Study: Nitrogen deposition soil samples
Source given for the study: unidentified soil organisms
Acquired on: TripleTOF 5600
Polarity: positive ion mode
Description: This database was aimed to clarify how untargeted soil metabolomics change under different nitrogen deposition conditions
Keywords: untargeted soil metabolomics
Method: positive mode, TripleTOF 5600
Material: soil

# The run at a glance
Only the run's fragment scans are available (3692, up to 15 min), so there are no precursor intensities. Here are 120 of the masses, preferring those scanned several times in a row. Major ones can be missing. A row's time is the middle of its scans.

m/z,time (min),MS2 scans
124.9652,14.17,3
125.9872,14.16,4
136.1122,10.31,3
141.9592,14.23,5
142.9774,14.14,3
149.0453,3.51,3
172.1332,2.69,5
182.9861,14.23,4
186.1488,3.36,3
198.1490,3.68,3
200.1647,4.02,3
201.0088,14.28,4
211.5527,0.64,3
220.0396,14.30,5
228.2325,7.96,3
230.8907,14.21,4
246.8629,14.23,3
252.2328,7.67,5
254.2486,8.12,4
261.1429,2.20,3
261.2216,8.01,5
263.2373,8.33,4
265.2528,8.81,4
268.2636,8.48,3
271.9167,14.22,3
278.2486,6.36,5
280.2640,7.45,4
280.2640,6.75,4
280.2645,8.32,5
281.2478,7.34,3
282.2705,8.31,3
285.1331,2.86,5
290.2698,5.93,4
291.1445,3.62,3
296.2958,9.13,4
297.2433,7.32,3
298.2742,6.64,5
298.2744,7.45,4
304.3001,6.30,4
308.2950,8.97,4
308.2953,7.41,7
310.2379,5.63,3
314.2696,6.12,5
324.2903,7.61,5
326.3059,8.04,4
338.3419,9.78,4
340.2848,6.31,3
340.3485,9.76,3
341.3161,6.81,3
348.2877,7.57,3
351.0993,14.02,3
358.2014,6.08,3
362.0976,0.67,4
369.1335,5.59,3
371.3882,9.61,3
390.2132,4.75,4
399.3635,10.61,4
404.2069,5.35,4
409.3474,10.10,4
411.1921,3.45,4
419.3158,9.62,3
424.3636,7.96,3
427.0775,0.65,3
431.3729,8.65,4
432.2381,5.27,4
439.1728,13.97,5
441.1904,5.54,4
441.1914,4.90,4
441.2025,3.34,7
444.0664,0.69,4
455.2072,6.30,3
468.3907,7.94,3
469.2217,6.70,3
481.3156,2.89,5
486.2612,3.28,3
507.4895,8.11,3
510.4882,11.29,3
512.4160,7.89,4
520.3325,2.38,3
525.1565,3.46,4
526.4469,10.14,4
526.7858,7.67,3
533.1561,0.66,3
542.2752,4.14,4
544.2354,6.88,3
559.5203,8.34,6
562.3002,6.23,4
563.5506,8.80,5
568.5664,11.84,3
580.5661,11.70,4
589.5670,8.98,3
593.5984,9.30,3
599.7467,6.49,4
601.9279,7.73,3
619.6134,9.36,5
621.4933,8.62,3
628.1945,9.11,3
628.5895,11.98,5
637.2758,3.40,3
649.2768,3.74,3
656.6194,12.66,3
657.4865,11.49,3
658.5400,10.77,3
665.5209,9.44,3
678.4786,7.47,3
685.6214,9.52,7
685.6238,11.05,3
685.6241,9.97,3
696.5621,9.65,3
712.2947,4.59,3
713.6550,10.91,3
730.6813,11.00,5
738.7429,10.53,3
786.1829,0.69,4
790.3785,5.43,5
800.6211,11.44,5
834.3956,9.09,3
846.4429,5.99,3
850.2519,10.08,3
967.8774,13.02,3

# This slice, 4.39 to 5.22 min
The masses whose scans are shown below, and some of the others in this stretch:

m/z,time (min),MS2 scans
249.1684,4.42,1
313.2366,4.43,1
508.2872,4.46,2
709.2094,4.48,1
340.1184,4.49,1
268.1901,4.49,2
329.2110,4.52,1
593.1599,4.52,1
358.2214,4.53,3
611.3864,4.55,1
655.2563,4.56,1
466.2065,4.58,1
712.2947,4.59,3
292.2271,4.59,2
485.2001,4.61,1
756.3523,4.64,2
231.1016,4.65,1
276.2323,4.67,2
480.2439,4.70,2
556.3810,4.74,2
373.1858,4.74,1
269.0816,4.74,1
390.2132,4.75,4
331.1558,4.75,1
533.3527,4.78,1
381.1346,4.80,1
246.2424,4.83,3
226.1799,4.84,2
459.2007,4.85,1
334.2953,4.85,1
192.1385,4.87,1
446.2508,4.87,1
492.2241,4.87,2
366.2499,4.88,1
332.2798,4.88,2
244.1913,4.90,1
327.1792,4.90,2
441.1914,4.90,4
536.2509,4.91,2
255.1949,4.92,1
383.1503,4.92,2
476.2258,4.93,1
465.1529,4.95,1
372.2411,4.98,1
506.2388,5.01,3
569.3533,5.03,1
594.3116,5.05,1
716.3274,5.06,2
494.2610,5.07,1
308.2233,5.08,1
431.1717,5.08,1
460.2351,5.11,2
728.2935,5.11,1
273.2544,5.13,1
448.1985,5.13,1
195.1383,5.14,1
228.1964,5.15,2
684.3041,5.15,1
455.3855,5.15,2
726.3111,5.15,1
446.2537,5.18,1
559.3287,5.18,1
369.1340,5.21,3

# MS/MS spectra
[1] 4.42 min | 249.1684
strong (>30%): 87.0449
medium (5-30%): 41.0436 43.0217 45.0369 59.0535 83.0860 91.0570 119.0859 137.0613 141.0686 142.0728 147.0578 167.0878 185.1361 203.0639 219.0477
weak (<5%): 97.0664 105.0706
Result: By mass alone: 119.0859 C9H11+, 87.0449 C4H7O2+, 83.0860 C6H11+. No confident formula. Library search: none.

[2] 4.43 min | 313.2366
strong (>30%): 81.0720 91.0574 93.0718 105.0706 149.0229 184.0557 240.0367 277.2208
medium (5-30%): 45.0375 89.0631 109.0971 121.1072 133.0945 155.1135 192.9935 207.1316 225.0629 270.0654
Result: By mass alone: 105.0706 C8H9+. No confident formula. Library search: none.

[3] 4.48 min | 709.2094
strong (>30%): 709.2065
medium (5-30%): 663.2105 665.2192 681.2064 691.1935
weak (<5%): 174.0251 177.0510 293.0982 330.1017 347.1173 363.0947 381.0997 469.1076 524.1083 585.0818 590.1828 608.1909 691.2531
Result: Tentative composition C34H27F2N10O6+. Likely class: Benzene and substituted derivatives.
Peak assignments:
709.2065: C34H27F2N10O6+ (precursor)
691.1935: C34H25F2N10O5+ (H2O lost)
665.2192: C33H27F2N10O4+ (CO2 lost)
663.2105: C33H25F2N10O4+ (CH2O2 lost)
585.0818: C25H11F2N10O6+ (C9H16 lost)
Structure candidates for C34H26F2N10O6 [M+H]+, most likely first:
CC(Cc1cc(NC(=O)c2ccc(-n3ccnc3)nn2)c(C(=O)O)cc1F)Cc1cc(NC(=O)c2ccc(-n3ccnc3)nn2)c(C(=O)O)cc1F, p=14%
O=C(Nc1cc(CCCCc2cc(C(=O)O)c(NC(=O)c3ccc(-n4ccnc4)nn3)cc2F)c(F)cc1C(=O)O)c1ccc(-n2ccnc2)nn1, p=12%
O=C(Nc1cc(CCCCc2cc(NC(=O)c3ccc(-n4ccnc4)nn3)c(C(=O)O)cc2F)c(F)cc1C(=O)O)c1ccc(-n2ccnc2)nn1, p=10%
Cn1nccc1-c1ccc(C(=O)Nc2cc(CCCc3cc(NC(=O)c4ccc(-n5ccnc5)nn4)c(C(=O)O)cc3F)c(F)cc2C(=O)O)nn1, p=5%
something else, p=59%

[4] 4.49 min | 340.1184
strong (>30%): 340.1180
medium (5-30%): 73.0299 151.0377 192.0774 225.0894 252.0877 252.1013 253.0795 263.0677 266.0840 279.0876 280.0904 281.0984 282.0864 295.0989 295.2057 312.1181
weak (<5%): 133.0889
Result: Precursor loses CH3NO to 295.0989. By mass alone: 73.0299 C3H5O2+. No confident formula. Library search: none.

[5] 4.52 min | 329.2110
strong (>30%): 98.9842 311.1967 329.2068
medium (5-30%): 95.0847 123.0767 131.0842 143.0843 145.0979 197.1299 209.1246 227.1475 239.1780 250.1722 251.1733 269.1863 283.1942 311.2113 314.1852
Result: No confident formula. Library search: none.

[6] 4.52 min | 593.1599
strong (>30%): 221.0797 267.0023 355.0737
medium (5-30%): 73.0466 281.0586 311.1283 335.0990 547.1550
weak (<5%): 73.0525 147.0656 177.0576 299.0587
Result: Likely siloxane background ion.

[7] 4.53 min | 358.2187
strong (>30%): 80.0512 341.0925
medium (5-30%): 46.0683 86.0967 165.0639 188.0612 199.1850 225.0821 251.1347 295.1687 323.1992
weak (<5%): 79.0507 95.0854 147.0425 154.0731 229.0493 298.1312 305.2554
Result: By mass alone: 86.0967 C5H12N+, 80.0512 C5H6N+. No confident formula. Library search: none.

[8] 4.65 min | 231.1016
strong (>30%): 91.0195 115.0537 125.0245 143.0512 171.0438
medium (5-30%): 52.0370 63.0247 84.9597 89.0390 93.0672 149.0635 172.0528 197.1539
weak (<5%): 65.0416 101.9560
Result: Tentative composition C14H15O3+.
Peak assignments:
171.0438: C11H7O2+ (C3H8O lost)
125.0245: C6H5O3+ (C8H10 lost)
115.0537: C9H7+ (C5H8O3 lost)
89.0390: C7H5+ (C7H10O3 lost)

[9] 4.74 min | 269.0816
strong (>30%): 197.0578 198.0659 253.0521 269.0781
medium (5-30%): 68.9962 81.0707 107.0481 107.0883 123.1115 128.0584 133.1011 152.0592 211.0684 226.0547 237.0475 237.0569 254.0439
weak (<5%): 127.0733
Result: Precursor loses CH4O to 237.0569. By mass alone: 81.0707 C6H9+. No confident formula. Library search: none.

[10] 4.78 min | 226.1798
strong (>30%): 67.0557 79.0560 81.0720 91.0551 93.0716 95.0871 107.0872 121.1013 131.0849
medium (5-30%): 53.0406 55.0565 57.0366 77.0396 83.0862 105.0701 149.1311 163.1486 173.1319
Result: The ion is C13H24NO2+.
Peak assignments:
173.1319: C13H17+ (2 H2O + NH3 lost)
163.1486: C12H19+ (CH5NO2 lost)
131.0849: C10H11+
121.1013: C9H13+ (C4H11NO2 lost)
107.0872: C8H11+ (C5H13NO2 lost)
105.0701: C8H9+
95.0871: C7H11+ (C6H13NO2 lost)
93.0716: C7H9+ (C6H15NO2 lost)
91.0551: C7H7+
83.0862: C6H11+ (C7H13NO2 lost)
79.0560: C6H7+ (C7H17NO2 lost)
77.0396: C6H5+
67.0557: C5H7+ (C8H17NO2 lost)

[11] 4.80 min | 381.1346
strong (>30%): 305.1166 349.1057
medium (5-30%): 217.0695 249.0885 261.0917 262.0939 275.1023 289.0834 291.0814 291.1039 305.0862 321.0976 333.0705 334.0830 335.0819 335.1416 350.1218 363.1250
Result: Tentative composition C22H21O6+.
Peak assignments:
363.1250: C22H19O5+ (H2O lost)
349.1057: C21H17O5+ (CH4O lost)
305.1166: C20H17O3+ (C2H4O3 lost)
291.1039: C19H15O3+ (C3H6O3 lost)
261.0917: C18H13O2+ (C4H8O4 lost)
217.0695: C9H13O6+ (C13H8 lost)
Structure candidates for C22H20O6 [M+H]+, most likely first:
Phyllamyricin B, COCc1cc2cc(OC)c(OC)cc2c(-c2ccc3c(c2)OCO3)c1C=O, p=21%
COC(=O)c1ccc(-c2ccc(-c3ccc(O)cc3)c(OC)c2OC)cc1O, p=9%
COC(=O)c1cc(-c2ccc(-c3ccc(O)cc3)c(OC)c2OC)ccc1O, p=6%
COC1=CC2(Oc3ccc(-c4ccccc4OC)cc3C2=O)C(OC)=CC1O, p=3%
something else, p=61%

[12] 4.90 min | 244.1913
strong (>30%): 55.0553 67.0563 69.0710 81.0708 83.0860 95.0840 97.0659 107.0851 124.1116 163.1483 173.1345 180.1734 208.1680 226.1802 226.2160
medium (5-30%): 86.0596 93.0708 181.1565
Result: C13H26NO3+; most likely C13H25NO3 as [M+H]+. No structure assigned. Likely class: Fatty Acyls.
Peak assignments:
226.1802: C13H24NO2+ (H2O lost)
173.1345: C13H17+
163.1483: C12H19+
124.1116: C8H14N+ (C5H12O3 lost)
107.0851: C8H11+
97.0659: C6H9O+ (C7H17NO2 lost)
93.0708: C7H9+
86.0596: C4H8NO+ (C9H18O2 lost)
83.0860: C6H11+ (C7H15NO3 lost)
81.0708: C6H9+ (C7H17NO3 lost)
69.0710: C5H9+ (C8H17NO3 lost)
55.0553: C4H7+ (C9H19NO3 lost)
Structure candidates for C13H25NO3 [M+H]+, most likely first:
13-amino-13-oxotridecanoic acid, NC(=O)CCCCCCCCCCCC(=O)O (in silico), p=21%
something else, p=79%

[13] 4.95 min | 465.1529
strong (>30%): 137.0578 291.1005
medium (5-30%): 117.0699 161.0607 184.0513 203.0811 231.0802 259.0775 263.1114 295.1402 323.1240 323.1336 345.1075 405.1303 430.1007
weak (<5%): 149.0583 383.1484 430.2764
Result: [M+Na]+ of C24H26O8; best candidate, uncertain: Dimeric coniferyl acetate, COc1cc(C2Oc3c(OC)cc(C=CCOC(C)=O)cc3C2COC(C)=O)ccc1O.
Peak assignments:
405.1303: C22H22NaO6+ (C2H4O2 lost)
345.1075: C20H18NaO4+ (C4H8O4 lost)
323.1240: C18H20NaO4+ (C6H6O4 lost)
161.0607: C10H9O2+
149.0583: C7H10NaO2+
137.0578: C6H10NaO2+
117.0699: C9H9+
Structure candidates for C24H26O8 [M+Na]+, most likely first:
Dimeric coniferyl acetate, COc1cc(C2Oc3c(OC)cc(C=CCOC(C)=O)cc3C2COC(C)=O)ccc1O, p=60%
something else, p=40%

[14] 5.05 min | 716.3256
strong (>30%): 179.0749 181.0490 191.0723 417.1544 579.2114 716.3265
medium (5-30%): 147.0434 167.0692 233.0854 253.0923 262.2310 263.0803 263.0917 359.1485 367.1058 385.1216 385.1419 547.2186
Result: Tentative composition C37H50NO13+. This scan alone may not settle the call.
Peak assignments:
716.3265: C37H50NO13+ (precursor)
579.2114: C28H35O13+ (C9H15N lost)
547.2186: C28H35O11+ (C9H15NO2 lost)
417.1544: C22H25O8+
385.1419: C25H21O4+
385.1216: C28H17O2+
367.1058: C17H19O9+
359.1485: C20H23O6+
263.0917: C14H15O5+
253.0923: C9H17O8+
191.0723: C11H11O3+
181.0490: C9H9O4+
147.0434: C9H7O2+

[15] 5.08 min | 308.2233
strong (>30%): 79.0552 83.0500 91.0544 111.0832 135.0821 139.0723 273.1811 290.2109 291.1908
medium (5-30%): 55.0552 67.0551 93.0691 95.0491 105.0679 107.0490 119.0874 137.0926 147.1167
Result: The ion is C18H30NO3+.
Peak assignments:
290.2109: C18H28NO2+ (H2O lost)
147.1167: C11H15+ (C7H15NO3 lost)
135.0821: C9H11O+ (C9H19NO2 lost)
119.0874: C9H11+ (C9H19NO3 lost)
107.0490: C7H7O+
95.0491: C6H7O+
93.0691: C7H9+
91.0544: C7H7+
83.0500: C5H7O+
79.0552: C6H7+
67.0551: C5H7+
55.0552: C4H7+

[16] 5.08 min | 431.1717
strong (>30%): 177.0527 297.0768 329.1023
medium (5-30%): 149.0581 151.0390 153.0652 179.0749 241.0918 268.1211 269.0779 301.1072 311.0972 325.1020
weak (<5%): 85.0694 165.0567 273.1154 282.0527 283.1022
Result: C23H27O8+; most likely C23H26O8 as [M+H]+. No structure assigned.
Peak assignments:
329.1023: C18H17O6+ (C5H10O2 lost)
301.1072: C17H17O5+ (C6H10O3 lost)
297.0768: C17H13O5+ (C6H14O3 lost)
273.1154: C16H17O4+ (C7H10O4 lost)
241.0918: C8H17O8+ (C15H10 lost)
165.0567: C9H9O3+
151.0390: C8H7O3+
Structure candidates for C23H26O8 [M+H]+, most likely first:
COc1cc(C(=O)C(COC(=O)CC(C)C)c2cc(C=O)cc(OC)c2O)ccc1O, p=7%
Tenellic acid C, COc1c(C(CC(C)C)OC(C)=O)ccc(Oc2c(O)cc(C)cc2C=O)c1C(=O)O, p=6%
something else, p=87%

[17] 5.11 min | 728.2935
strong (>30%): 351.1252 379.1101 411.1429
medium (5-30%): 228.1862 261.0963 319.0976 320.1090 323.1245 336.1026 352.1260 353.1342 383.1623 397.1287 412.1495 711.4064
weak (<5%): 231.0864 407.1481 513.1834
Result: Formula candidates: C37H46NO14+, score 0.12. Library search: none.

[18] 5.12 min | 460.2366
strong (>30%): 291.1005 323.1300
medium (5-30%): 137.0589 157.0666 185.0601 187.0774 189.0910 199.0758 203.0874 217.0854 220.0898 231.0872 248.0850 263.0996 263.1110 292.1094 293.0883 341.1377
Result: C25H34NO7+; most likely C25H30O7 as [M+NH4]+. No structure assigned.
Peak assignments:
341.1377: C20H21O5+ (C5H13NO2 lost)
263.1110: C11H19O7+ (C14H15N lost)
231.0872: C10H15O6+
217.0854: C13H13O3+
203.0874: C16H11+
199.0758: C13H11O2+
189.0910: C12H13O2+
187.0774: C12H11O2+
185.0601: C12H9O2+
157.0666: C11H9O+
137.0589: C8H9O2+
Structure candidates for C25H30O7 [M+NH4]+, most likely first:
COc1cc(C2Oc3c(OC)cc(C=CCO)cc3C2COC(=O)CC(C)C)ccc1O (in silico), p=16%
something else, p=84%

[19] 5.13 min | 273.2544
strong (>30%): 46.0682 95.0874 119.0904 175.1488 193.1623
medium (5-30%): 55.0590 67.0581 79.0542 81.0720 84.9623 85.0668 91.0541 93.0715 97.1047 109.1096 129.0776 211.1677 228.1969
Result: Precursor loses C2H7N to 228.1969. No confident formula. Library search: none.

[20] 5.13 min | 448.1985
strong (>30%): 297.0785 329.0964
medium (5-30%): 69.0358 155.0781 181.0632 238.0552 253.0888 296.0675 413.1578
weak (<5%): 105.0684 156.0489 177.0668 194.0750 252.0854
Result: Tentative composition C23H30NO8+. This ion alone may not settle the call. Some main peaks are unassigned, so the spectrum may be mixed.

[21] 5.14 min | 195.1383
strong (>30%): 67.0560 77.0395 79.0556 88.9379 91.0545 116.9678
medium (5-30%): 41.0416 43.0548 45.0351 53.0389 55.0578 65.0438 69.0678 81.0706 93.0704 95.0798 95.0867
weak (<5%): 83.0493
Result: C12H19O2+; most likely C12H18O2 as [M+H]+. No structure assigned.
Peak assignments:
95.0867: C7H11+ (C5H8O2 lost)
93.0704: C7H9+ (C5H10O2 lost)
91.0545: C7H7+ (C5H12O2 lost)
83.0493: C5H7O+ (C7H12O lost)
81.0706: C6H9+ (C6H10O2 lost)
79.0556: C6H7+ (C6H12O2 lost)
77.0395: C6H5+ (C6H14O2 lost)
53.0389: C4H5+ (C8H14O2 lost)
45.0351: C2H5O+ (C10H14O lost)
43.0548: C3H7+ (C9H12O2 lost)

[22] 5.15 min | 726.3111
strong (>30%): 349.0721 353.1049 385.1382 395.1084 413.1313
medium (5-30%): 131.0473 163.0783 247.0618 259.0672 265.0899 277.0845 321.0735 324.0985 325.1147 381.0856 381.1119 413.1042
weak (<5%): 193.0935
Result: Formula candidates: C36H49NNaO13+, score 0.09. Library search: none.

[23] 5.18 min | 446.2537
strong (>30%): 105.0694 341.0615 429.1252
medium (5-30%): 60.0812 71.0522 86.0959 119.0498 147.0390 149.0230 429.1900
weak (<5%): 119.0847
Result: By mass alone: 86.0959 C5H12N+, 60.0812 C3H10N+. No confident formula. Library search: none.

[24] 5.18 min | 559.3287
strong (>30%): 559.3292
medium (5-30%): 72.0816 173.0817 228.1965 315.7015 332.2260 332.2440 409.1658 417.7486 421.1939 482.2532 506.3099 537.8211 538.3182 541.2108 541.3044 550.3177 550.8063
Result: By mass alone: 72.0816 C4H10N+. No confident formula. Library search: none.

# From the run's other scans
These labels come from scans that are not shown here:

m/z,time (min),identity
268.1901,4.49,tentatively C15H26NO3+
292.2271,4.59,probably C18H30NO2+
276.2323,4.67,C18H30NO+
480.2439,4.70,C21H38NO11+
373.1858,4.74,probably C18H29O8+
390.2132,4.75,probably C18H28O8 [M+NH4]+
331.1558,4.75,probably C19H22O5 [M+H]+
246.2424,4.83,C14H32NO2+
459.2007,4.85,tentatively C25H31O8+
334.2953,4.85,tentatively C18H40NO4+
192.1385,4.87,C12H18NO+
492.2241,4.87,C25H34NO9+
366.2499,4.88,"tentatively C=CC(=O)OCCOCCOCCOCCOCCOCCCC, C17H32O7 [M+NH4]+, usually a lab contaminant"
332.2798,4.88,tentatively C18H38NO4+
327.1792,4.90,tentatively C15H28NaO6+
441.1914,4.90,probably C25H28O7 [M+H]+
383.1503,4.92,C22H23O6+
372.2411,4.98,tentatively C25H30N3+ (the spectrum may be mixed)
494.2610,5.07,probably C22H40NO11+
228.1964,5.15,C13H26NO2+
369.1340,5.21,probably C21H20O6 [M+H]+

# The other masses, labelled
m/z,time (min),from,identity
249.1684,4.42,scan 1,not assigned
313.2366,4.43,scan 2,not assigned
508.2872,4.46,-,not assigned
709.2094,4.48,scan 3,tentatively C34H27F2N10O6+
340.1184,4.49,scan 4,not assigned
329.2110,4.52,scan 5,not assigned
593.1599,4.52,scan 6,probably a siloxane background ion
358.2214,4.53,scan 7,not assigned
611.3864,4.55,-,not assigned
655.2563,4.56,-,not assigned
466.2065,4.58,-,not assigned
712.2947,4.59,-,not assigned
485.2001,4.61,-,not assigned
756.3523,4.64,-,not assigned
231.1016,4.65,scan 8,tentatively C14H15O3+
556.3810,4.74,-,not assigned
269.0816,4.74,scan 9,not assigned
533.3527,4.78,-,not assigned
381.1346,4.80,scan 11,tentatively C22H21O6+
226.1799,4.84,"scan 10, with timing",probably [M+H-H2O]+ of the molecule that gives 244.1913 (C13H25NO3)
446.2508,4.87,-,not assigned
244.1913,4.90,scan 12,probably C13H25NO3 [M+H]+
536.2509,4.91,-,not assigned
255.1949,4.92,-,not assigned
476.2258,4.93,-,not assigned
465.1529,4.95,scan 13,"tentatively Dimeric coniferyl acetate, C24H26O8 [M+Na]+"
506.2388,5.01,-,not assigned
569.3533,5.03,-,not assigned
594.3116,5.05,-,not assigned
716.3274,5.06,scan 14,tentatively C37H50NO13+
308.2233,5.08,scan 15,C18H30NO3+
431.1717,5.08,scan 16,probably C23H26O8 [M+H]+
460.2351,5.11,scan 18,probably C25H30O7 [M+NH4]+
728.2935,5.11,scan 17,not assigned
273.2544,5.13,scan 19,not assigned
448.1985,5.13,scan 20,tentatively C23H30NO8+ (the spectrum may be mixed)
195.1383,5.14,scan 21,probably C12H18O2 [M+H]+
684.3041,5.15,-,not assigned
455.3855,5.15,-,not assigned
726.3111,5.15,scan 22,not assigned
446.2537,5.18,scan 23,not assigned
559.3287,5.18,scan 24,not assigned

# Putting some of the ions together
- At 4.90 min, 2 masses probably come from one molecule, C13H25NO3: 244.1913 [M+H]+ and 226.1799 [M+H-H2O]+.